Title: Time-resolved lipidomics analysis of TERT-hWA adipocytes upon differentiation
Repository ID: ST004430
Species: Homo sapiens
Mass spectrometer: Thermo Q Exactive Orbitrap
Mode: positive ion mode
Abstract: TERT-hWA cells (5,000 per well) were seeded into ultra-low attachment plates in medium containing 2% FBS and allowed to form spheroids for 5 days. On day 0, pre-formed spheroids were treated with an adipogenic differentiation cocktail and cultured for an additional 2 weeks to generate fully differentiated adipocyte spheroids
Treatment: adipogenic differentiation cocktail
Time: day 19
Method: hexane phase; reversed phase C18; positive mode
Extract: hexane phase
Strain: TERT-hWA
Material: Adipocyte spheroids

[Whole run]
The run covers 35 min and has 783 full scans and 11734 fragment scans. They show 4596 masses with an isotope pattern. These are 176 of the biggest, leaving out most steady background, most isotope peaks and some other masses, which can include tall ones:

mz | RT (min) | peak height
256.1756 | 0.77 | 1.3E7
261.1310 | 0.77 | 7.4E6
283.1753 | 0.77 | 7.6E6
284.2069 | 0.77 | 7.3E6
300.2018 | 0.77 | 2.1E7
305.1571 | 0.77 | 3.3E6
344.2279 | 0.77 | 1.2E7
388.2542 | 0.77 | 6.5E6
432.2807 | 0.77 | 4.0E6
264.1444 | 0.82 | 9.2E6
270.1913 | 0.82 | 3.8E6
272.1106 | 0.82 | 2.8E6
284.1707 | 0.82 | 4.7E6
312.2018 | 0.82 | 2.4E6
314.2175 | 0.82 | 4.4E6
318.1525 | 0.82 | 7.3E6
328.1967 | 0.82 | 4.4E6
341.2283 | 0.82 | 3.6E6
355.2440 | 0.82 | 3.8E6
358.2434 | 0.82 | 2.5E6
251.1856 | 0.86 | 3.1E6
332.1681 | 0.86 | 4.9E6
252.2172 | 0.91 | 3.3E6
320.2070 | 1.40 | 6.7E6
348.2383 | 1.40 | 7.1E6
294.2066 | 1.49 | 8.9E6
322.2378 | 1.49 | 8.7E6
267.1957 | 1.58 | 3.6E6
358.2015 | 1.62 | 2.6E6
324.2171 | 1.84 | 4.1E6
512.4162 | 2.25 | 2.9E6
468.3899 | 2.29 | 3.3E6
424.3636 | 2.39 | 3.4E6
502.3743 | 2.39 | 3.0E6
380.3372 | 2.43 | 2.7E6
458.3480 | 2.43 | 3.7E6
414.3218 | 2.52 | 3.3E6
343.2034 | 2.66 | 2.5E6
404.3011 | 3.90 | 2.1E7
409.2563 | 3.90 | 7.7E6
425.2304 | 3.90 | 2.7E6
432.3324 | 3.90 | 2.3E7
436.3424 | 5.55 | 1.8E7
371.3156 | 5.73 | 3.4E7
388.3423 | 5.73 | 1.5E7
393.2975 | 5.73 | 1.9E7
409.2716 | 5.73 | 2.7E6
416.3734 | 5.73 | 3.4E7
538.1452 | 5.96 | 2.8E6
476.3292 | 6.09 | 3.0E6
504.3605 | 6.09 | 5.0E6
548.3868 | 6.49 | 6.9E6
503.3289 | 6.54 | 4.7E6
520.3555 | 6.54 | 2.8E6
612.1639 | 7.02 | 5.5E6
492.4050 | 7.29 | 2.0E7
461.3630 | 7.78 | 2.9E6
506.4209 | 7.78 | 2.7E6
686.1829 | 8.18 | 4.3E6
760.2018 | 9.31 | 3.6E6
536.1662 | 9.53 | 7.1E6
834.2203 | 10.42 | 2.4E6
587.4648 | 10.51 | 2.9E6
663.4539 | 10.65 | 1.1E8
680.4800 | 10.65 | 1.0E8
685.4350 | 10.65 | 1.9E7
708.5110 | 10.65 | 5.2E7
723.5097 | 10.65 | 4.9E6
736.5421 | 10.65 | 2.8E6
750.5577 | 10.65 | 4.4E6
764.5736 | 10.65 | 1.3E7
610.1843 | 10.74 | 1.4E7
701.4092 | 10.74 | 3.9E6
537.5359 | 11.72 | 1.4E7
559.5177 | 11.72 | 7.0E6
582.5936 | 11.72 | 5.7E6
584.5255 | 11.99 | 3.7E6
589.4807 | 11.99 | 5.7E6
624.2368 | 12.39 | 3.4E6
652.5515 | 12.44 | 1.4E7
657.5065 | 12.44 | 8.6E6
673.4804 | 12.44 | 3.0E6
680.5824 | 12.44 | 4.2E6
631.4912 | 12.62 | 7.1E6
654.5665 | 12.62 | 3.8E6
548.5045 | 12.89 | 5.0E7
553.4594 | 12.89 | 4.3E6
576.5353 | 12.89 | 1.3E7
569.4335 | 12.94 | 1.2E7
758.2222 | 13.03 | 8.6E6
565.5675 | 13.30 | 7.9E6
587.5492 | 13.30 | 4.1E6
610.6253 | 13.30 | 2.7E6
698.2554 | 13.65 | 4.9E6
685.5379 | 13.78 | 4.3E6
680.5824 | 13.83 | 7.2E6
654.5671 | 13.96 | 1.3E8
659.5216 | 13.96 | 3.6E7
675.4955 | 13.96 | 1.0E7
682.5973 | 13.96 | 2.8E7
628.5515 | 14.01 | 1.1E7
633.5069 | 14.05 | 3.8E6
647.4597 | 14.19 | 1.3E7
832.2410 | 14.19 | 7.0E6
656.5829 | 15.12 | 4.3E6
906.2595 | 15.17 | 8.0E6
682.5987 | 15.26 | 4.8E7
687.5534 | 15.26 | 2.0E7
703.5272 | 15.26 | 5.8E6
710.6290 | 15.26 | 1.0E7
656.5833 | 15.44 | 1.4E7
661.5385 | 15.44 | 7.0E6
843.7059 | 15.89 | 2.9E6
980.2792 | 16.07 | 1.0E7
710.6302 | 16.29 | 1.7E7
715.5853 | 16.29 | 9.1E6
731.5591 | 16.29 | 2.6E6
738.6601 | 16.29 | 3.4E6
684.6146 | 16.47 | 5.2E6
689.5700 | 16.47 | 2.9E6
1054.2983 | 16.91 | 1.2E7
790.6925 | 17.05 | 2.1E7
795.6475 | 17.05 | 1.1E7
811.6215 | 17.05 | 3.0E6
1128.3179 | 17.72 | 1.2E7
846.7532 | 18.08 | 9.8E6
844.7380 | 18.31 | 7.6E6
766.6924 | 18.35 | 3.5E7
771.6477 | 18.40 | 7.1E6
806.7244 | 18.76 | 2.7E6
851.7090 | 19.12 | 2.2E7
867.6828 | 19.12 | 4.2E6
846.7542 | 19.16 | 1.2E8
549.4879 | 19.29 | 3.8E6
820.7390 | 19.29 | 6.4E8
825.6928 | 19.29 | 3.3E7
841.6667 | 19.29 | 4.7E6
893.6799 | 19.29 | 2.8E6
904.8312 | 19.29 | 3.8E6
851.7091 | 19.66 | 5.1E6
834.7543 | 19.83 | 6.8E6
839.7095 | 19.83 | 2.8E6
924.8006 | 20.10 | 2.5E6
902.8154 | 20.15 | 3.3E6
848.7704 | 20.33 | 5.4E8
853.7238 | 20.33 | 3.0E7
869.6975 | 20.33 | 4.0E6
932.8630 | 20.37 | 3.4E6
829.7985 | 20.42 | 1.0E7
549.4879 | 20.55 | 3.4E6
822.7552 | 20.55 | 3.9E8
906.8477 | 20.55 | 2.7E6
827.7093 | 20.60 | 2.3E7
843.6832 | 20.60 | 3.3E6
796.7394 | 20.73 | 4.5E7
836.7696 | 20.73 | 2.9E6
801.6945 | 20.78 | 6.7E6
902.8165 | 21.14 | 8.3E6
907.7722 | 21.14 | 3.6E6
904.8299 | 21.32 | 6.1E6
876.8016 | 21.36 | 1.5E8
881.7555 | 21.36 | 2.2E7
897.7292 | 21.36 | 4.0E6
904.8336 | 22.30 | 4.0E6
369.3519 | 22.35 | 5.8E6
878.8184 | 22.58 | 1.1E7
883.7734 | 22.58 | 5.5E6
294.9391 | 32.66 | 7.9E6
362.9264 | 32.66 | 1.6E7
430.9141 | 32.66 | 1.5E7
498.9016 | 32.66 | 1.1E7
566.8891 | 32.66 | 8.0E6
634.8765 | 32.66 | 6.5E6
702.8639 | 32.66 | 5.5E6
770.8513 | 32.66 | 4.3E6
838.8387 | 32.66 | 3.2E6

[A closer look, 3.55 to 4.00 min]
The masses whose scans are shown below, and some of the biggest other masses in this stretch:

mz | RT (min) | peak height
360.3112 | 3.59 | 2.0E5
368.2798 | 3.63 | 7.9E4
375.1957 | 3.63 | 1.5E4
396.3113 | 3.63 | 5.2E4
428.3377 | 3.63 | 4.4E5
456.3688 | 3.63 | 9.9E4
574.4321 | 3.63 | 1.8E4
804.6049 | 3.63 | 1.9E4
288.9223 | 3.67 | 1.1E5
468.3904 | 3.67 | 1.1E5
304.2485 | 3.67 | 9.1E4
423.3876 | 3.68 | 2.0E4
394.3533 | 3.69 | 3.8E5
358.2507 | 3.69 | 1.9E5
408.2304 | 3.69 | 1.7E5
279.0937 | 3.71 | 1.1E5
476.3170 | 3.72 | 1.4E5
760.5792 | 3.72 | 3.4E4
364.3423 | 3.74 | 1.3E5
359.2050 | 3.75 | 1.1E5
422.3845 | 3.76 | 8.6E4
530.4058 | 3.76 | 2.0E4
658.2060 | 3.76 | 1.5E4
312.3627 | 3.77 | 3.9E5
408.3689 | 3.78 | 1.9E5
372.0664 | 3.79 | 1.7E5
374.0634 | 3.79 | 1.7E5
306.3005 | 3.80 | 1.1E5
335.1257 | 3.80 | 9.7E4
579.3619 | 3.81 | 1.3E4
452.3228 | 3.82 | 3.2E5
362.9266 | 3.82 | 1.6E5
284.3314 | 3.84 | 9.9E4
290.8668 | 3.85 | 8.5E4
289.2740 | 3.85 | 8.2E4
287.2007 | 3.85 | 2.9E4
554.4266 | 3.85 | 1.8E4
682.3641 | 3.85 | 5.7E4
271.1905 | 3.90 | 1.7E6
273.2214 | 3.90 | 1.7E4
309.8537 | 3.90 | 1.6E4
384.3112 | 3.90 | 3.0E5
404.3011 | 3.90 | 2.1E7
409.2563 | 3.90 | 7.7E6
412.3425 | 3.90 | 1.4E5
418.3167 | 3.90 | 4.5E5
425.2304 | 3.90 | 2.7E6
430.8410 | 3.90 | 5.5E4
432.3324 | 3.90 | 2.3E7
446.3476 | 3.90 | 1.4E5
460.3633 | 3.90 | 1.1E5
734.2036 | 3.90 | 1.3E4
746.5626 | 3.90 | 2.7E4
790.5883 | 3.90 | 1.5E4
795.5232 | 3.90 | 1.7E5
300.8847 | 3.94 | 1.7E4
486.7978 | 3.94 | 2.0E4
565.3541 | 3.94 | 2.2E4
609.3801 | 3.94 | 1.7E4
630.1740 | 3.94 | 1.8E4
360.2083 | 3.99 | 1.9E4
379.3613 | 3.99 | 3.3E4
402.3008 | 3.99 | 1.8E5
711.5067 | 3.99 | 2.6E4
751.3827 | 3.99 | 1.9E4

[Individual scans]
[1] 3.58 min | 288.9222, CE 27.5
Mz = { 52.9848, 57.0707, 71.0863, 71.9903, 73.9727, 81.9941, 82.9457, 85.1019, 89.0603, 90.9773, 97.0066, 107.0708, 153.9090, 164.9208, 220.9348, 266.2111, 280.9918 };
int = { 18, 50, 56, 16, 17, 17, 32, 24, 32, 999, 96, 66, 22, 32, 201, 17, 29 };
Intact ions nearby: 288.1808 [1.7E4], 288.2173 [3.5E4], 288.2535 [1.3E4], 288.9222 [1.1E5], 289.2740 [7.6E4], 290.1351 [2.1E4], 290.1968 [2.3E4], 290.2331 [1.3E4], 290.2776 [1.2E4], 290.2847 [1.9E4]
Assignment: Reads as inorganic or metal-containing ion. A better scan would help confirm this. Confidence 0.78. The spectrum may be mixed.

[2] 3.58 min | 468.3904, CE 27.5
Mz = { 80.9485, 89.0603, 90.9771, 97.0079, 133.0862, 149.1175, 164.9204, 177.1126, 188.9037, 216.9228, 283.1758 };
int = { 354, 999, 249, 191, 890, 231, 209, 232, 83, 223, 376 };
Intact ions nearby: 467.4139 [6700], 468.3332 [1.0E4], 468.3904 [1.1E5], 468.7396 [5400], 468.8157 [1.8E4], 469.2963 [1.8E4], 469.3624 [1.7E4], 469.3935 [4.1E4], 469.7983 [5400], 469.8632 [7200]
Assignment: C24H54NO7+; most likely C24H50O7 as [M+NH4]+. No structure assigned. Confidence 0.79.
Peak assignments:
- 283.1758: C12H27O7+
- 149.1175: C7H17O3+
Possible structures for C24H50O7 [M+NH4]+ (probability):
- Hexaethylene glycol monododecyl ether, CCCCCCCCCCCCOCCOCCOCCOCCOCCOCCO, p=0.19
- other, p=0.81

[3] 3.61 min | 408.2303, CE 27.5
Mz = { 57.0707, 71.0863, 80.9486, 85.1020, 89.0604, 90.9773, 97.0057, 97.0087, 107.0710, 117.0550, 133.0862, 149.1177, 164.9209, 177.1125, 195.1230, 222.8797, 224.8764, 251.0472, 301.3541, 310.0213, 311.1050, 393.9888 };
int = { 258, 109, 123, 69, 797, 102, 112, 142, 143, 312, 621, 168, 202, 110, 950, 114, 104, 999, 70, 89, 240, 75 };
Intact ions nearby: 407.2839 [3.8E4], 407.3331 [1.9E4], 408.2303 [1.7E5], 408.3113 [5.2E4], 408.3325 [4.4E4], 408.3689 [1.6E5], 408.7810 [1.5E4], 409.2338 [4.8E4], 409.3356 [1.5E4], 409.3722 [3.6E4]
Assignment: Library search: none. No confident formula. By mass alone: 149.1177 C7H17O3+, 133.0862 C6H13O3+, 117.0550 C5H9O3+, 107.0710 C4H11O3+, 89.0604 C4H9O2+, 85.1020 C6H13+, 71.0863 C5H11+, 57.0707 C4H9+. Possible markers: 133.0862 (polyethylene glycol unit), 89.0604 (polyethylene glycol unit). The spectrum may be mixed.

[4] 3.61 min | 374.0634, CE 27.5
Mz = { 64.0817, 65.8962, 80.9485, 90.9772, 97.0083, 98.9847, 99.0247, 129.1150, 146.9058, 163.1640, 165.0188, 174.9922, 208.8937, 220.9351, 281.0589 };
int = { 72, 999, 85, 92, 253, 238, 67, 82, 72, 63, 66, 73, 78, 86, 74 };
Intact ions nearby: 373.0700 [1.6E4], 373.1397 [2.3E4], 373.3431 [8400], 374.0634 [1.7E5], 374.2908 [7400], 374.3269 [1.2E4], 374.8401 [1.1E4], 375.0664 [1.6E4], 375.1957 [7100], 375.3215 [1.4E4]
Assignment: Reads as inorganic or metal-containing ion. Confidence 0.80.

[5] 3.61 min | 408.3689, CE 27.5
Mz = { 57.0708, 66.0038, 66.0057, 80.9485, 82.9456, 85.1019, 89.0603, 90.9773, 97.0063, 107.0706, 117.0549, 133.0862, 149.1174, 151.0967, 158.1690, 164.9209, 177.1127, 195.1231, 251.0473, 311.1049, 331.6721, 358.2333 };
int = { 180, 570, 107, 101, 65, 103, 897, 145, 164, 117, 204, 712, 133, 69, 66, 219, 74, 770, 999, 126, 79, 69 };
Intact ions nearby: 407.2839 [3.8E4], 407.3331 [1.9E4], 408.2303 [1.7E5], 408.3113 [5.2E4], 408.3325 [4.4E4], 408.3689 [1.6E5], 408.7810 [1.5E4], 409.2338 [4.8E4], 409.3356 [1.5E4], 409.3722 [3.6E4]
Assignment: Tentative composition C22H50NO5+. Confidence 0.64. The spectrum may be mixed.
Peak assignments:
- 195.1231: C8H19O5+
- 151.0967: C6H15O4+
- 149.1174: C7H17O3+
- 117.0549: C5H9O3+
- 107.0706: C4H11O3+
- 85.1019: C6H13+
- 57.0708: C4H9+
Possible structures for C22H46O5 [M+NH4]+ (probability):
- 2-[2-[2-(2-tetradecoxyethoxy)ethoxy]ethoxy]ethanol, CCCCCCCCCCCCCCOCCOCCOCCOCCO, p=0.39
- CCCCCCCCCCCCC(C)OCCOCCOCCOCCO (in silico), p=0.03
- other, p=0.58

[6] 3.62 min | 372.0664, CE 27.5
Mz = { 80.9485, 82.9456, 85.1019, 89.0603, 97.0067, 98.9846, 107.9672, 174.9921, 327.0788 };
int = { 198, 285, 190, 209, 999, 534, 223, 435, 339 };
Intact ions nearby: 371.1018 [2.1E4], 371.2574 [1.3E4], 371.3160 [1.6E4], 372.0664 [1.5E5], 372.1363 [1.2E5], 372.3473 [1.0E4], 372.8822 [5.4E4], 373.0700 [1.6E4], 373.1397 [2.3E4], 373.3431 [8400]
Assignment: Reads as inorganic or metal-containing ion. A better scan would help confirm this. Confidence 0.78. The spectrum may be mixed.

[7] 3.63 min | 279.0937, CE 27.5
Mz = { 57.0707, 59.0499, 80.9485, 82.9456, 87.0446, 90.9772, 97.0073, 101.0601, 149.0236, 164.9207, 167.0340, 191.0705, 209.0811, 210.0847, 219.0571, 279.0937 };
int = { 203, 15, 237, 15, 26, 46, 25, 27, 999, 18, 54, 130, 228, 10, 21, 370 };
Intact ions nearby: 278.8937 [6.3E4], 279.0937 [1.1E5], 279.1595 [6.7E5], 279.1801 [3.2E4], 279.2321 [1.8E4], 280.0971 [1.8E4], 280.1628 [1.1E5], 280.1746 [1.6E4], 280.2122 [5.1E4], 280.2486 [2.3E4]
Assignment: Tentative composition C18H16OP+. The call may need more than this one scan. Some main peaks are unassigned, so the spectrum may be mixed. The spectrum may be mixed.

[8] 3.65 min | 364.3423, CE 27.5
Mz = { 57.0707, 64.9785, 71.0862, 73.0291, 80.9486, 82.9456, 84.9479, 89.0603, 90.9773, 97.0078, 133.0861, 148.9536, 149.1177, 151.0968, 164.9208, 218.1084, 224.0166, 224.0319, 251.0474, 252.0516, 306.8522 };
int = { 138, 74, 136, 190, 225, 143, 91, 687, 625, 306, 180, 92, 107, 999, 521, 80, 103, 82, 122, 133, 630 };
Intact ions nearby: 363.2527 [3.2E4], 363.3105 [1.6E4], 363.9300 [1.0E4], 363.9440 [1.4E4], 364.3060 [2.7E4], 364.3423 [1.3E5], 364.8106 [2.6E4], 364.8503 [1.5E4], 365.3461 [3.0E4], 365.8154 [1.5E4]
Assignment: Tentatively 2-[2-(2-tetradecoxyethoxy)ethoxy]ethanol, CCCCCCCCCCCCCCOCCOCCOCCO or a related isomer (C20H42O4, [M+NH4]+). Some main peaks are unassigned, so the spectrum may be mixed.

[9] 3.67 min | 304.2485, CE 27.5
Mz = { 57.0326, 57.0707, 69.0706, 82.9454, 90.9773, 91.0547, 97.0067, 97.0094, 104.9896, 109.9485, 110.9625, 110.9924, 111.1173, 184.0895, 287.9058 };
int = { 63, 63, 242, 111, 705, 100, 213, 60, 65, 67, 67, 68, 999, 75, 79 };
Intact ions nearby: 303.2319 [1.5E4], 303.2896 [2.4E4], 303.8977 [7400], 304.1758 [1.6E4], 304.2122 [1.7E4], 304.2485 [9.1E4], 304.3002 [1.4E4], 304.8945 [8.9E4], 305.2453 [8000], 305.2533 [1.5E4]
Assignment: [M+NH4]+ of C16H30O4, probably 2,2,4-Trimethyl-1,3-pentadienol diisobutyrate, CC(C)C(=O)OCC(C)(C)C(OC(=O)C(C)C)C(C)C. A better scan would help confirm this. Confidence 0.82.
Peak assignments:
- 111.1173: C8H15+
- 91.0547: C7H7+
- 69.0706: C5H9+
- 57.0707: C4H9+
Possible structures for C16H30O4 [M+NH4]+ (probability):
- 2,2,4-Trimethyl-1,3-pentadienol diisobutyrate, CC(C)C(=O)OCC(C)(C)C(OC(=O)C(C)C)C(C)C, p=0.82
- (3-butanoyloxy-2,2,4-trimethylpentyl) butanoate, CCCC(=O)OCC(C)(C)C(OC(=O)CCC)C(C)C, p=0.04
- other, p=0.14

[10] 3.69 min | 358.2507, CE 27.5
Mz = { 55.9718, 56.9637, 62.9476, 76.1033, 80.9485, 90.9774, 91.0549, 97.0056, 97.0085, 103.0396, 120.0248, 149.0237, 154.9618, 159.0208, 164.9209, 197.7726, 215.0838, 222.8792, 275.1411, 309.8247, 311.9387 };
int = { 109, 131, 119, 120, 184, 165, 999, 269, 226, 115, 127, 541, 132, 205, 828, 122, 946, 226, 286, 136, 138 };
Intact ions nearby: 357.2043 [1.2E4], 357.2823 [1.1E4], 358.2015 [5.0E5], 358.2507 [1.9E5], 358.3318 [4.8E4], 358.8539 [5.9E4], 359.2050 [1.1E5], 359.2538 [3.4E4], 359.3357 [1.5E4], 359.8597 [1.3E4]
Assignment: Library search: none. No confident formula. By mass alone: 103.0396 C4H7O3+, 91.0549 C7H7+. Possible markers: 91.0549 (benzyl or tropylium). The spectrum may be mixed.

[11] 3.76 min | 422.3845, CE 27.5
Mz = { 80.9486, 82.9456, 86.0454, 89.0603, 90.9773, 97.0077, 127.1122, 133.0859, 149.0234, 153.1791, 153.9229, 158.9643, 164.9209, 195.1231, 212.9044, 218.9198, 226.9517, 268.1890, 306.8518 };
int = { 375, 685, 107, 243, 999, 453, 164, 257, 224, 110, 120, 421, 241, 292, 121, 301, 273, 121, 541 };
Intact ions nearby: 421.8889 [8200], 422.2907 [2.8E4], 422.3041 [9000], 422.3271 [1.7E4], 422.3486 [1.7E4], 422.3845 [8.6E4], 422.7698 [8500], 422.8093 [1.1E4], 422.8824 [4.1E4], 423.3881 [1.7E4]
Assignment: Tentative composition C23H52NO5+. The call may need more than this one scan. Some main peaks are unassigned, so the spectrum may be mixed. The spectrum may be mixed.

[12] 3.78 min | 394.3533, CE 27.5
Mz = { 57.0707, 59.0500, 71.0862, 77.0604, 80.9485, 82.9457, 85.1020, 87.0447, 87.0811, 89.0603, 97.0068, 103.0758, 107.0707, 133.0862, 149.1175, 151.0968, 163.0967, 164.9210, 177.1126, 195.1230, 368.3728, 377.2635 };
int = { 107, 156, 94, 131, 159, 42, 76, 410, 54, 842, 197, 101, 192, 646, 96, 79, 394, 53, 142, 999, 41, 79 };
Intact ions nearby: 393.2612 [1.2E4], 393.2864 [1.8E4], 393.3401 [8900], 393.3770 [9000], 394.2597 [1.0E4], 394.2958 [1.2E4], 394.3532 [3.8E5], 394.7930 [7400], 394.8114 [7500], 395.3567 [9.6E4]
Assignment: Tentative composition C21H48NO5+. Confidence 0.66.
Peak assignments:
- 195.1230: C8H19O5+
- 163.0967: C7H15O4+
- 151.0968: C6H15O4+
- 149.1175: C7H17O3+
- 107.0707: C4H11O3+
- 103.0758: C5H11O2+
- 87.0811: C5H11O+
- 87.0447: C4H7O2+
- 85.1020: C6H13+
- 77.0604: C3H9O2+
- 71.0862: C5H11+
- 59.0500: C3H7O+
- 57.0707: C4H9+
Possible structures for C21H44O5 [M+NH4]+ (probability):
- 2-[2-[2-(2-tridecoxyethoxy)ethoxy]ethoxy]ethanol, CCCCCCCCCCCCCOCCOCCOCCOCCO, p=0.14
- other, p=0.86

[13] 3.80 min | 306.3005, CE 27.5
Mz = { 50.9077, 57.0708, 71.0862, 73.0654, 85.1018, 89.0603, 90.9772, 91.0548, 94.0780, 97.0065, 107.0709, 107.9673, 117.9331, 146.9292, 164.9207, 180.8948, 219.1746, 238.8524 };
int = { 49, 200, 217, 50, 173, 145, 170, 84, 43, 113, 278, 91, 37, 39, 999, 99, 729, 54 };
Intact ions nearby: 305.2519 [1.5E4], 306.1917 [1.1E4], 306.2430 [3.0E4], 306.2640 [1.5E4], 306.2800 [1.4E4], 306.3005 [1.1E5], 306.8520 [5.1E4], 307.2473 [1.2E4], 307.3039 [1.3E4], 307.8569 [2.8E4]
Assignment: C17H40NO3+; most likely C17H36O3 as [M+NH4]+. No structure assigned. Some main peaks are unassigned, so the spectrum may be mixed.

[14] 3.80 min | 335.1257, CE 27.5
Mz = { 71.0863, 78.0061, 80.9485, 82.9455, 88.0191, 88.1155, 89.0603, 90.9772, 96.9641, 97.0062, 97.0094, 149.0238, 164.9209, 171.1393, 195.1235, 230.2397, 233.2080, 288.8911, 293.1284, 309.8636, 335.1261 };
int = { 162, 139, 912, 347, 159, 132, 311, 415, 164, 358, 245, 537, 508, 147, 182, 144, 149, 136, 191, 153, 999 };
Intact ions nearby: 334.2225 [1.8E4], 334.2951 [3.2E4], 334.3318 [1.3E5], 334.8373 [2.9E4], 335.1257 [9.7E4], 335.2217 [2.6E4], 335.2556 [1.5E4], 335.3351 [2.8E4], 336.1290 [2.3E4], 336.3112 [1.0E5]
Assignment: Composition C19H20NaO4+; not identified further. Another ion of the same compound would help confirm this. Some main peaks are unassigned, so the spectrum may be mixed. The spectrum may be mixed.

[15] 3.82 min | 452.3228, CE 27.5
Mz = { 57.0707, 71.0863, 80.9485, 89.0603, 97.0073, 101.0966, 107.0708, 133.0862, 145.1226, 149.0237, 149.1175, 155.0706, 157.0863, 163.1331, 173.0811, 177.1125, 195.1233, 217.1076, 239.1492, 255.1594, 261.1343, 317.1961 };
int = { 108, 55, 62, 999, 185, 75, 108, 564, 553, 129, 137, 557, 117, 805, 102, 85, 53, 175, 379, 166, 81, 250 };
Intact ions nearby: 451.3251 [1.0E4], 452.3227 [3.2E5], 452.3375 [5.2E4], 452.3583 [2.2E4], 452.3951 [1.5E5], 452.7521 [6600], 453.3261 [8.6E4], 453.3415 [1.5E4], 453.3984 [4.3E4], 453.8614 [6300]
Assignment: [M+NH4]+ of C22H42O8, probably Bis[2-(2-butoxyethoxy)ethyl] hexandioate, CCCCOCCOCCOC(=O)CCCCC(=O)OCCOCCOCCCC. Confidence 0.71.
Peak assignments:
- 239.1492: C10H23O6+
- 217.1076: C10H17O5+
- 195.1233: C8H19O5+
- 177.1125: C8H17O4+
- 173.0811: C8H13O4+
- 163.1331: C8H19O3+
- 157.0863: C8H13O3+
- 155.0706: C8H11O3+
- 149.1175: C7H17O3+
- 149.0237: C8H5O3+
- 145.1226: C8H17O2+
- 133.0862: C6H13O3+
- 107.0708: C4H11O3+
- 101.0966: C6H13O+
- 89.0603: C4H9O2+
- 71.0863: C5H11+
- 57.0707: C4H9+
Possible structures for C22H42O8 [M+NH4]+ (probability):
- Bis[2-(2-butoxyethoxy)ethyl] hexandioate, CCCCOCCOCCOC(=O)CCCCC(=O)OCCOCCOCCCC, p=0.71
- other, p=0.29

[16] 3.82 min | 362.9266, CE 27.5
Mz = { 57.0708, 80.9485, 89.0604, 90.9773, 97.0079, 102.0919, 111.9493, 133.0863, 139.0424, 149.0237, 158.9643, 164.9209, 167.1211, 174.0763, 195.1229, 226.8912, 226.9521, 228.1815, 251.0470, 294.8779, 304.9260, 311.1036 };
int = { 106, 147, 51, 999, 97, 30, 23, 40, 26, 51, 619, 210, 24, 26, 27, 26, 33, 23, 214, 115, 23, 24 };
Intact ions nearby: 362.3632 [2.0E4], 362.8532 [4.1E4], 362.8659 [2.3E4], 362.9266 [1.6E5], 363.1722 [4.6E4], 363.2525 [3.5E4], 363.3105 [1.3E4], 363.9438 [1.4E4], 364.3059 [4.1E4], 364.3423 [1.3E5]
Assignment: Reads as salt cluster ion. Confidence 0.94. The spectrum may be mixed.

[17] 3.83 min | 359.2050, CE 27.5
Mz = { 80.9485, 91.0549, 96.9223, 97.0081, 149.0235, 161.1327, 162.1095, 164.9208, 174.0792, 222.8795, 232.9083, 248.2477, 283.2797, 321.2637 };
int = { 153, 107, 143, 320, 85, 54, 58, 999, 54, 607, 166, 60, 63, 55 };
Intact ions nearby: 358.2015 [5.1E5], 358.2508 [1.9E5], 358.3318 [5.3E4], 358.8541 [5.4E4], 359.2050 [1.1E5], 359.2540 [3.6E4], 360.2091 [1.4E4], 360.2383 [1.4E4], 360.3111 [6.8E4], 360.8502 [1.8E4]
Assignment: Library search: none. No confident formula. By mass alone: 161.1327 C12H17+, 91.0549 C7H7+. The spectrum may be mixed.

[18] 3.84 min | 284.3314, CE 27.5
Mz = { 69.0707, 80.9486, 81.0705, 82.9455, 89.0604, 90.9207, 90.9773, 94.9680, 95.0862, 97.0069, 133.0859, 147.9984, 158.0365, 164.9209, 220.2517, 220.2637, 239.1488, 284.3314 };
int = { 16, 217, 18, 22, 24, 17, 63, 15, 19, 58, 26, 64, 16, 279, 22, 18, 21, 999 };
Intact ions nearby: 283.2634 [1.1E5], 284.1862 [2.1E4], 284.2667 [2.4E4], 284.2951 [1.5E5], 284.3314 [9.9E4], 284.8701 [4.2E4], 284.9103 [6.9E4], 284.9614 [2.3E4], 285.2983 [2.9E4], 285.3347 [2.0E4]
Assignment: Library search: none. No confident formula. By mass alone: 81.0705 C6H9+, 69.0707 C5H9+. The spectrum may be mixed.

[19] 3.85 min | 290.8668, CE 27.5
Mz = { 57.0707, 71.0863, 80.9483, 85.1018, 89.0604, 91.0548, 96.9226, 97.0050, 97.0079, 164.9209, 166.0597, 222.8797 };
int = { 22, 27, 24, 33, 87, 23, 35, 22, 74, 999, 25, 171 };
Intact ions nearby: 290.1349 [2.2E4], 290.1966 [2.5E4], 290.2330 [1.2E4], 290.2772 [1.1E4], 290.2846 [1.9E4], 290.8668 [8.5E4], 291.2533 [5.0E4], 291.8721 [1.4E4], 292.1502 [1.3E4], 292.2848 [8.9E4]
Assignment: Reads as inorganic or metal-containing ion. Confidence 0.80. The spectrum may be mixed.

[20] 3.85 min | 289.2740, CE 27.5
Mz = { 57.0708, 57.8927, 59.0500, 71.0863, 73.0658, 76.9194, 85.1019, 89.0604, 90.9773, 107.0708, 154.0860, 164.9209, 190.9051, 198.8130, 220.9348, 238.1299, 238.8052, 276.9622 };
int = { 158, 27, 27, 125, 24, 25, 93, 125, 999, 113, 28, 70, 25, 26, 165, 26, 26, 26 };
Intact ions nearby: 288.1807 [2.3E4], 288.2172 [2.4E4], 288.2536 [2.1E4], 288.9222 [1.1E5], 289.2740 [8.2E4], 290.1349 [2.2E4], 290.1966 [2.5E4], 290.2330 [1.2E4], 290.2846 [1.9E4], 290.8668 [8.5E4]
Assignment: C17H37O3+; most likely C17H36O3 as [M+H]+. No structure assigned. Some main peaks are unassigned, so the spectrum may be mixed. The spectrum may be mixed.

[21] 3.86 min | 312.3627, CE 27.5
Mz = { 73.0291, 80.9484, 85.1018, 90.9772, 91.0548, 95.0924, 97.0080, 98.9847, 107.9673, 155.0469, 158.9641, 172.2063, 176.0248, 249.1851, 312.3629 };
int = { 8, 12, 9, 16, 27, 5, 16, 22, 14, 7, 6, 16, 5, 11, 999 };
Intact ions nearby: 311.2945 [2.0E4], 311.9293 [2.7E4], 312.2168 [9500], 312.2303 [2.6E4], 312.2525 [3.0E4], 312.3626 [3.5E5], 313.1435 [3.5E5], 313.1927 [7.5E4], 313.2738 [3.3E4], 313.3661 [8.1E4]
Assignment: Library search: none. No confident formula. By mass alone: 172.2063 C11H26N+, 91.0548 C7H7+, 85.1018 C6H13+, 73.0291 C3H5O2+. Possible markers: 91.0548 (benzyl or tropylium).

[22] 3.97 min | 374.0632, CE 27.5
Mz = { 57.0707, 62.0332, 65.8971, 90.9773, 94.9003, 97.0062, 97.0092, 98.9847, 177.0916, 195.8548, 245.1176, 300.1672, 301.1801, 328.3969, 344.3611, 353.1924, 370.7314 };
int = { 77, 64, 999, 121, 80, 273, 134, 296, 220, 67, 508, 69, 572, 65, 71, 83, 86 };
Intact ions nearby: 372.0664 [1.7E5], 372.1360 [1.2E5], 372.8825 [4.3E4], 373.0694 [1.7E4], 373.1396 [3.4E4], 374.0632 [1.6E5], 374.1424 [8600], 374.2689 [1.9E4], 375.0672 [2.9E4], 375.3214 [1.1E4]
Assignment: Reads as inorganic or metal-containing ion. A better scan would help confirm this. Confidence 0.78.

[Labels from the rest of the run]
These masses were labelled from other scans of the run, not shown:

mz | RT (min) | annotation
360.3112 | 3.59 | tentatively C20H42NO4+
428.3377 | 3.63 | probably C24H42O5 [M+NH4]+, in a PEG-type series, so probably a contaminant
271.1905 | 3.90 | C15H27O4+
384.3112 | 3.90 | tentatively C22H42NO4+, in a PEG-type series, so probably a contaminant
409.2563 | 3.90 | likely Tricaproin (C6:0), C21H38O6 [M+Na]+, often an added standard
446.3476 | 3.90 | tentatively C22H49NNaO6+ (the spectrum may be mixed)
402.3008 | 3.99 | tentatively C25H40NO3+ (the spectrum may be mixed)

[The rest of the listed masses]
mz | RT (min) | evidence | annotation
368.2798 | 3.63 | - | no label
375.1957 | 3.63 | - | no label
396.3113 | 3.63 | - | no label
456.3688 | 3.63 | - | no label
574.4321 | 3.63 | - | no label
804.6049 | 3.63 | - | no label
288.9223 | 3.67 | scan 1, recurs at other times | probably an inorganic or metal-containing ion (perhaps background, or a peak's tail)
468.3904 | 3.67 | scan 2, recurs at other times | probably C24H50O7 [M+NH4]+ (perhaps background, or a peak's tail)
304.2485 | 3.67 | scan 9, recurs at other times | likely 2,2,4-Trimethyl-1,3-pentadienol diisobutyrate, C16H30O4 [M+NH4]+, usually a lab contaminant (perhaps background, or a peak's tail)
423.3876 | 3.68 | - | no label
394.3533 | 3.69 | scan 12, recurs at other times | tentatively C21H48NO5+ (perhaps background, or a peak's tail)
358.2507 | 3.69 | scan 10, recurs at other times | no label (perhaps background, or a peak's tail)
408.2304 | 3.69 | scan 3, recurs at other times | no label (perhaps background, or a peak's tail)
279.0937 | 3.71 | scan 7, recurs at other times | tentatively C18H16OP+ (the spectrum may be mixed) (perhaps background, or a peak's tail)
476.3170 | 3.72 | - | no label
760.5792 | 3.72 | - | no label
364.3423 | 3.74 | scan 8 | tentatively 2-[2-(2-tetradecoxyethoxy)ethoxy]ethanol or an isomer, C20H42O4 [M+NH4]+ (the spectrum may be mixed), usually a lab contaminant
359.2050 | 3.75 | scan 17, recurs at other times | no label (perhaps background, or a peak's tail)
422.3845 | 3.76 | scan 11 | tentatively C23H52NO5+ (the spectrum may be mixed)
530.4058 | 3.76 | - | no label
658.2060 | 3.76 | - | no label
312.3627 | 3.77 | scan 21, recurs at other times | no label (perhaps background, or a peak's tail)
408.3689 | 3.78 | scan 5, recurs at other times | tentatively C22H50NO5+ (the spectrum may be mixed) (perhaps background, or a peak's tail)
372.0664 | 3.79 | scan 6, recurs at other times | probably an inorganic or metal-containing ion (perhaps background, or a peak's tail)
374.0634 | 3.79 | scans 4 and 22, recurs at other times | probably an inorganic or metal-containing ion (perhaps background, or a peak's tail)
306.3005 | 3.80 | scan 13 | probably C17H36O3 [M+NH4]+ (the spectrum may be mixed)
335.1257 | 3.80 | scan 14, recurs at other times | probably C19H20NaO4+ (the spectrum may be mixed) (perhaps background, or a peak's tail)
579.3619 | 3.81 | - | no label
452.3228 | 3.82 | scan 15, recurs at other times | likely Bis[2-(2-butoxyethoxy)ethyl] hexandioate, C22H42O8 [M+NH4]+, usually a lab contaminant (perhaps background, or a peak's tail)
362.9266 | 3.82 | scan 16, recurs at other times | probably a salt cluster ion (perhaps background, or a peak's tail)
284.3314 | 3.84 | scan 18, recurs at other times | no label (perhaps background, or a peak's tail)
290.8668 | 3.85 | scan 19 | probably an inorganic or metal-containing ion
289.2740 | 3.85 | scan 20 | probably C17H36O3 [M+H]+ (the spectrum may be mixed)
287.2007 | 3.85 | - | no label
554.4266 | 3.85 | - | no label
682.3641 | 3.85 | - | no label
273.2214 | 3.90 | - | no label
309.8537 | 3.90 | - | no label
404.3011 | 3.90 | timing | probably [M+NH4]+ of the molecule that gives 409.2563 (likely Tricaproin (C6:0)), often an added standard
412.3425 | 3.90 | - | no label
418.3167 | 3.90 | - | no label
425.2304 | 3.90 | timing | probably [M+K]+ of the molecule that gives 409.2563 (likely Tricaproin (C6:0)), often an added standard
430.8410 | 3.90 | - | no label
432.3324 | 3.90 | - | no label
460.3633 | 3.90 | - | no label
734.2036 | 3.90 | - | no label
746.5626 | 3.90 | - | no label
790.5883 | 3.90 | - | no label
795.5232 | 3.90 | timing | probably [2M+Na]+ of the molecule that gives 409.2563 (likely Tricaproin (C6:0)), often an added standard
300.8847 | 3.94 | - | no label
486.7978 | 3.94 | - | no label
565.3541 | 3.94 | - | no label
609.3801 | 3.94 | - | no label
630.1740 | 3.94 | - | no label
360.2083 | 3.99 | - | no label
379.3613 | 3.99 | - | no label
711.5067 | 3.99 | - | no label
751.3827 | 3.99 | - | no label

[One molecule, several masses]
- At 3.90 min, 4 masses probably come from one molecule, likely Tricaproin (C6:0) (C21H38O6), often an added standard: 409.2563 [M+Na]+, 404.3011 [M+NH4]+, 425.2304 [M+K]+ and 795.5232 [2M+Na]+.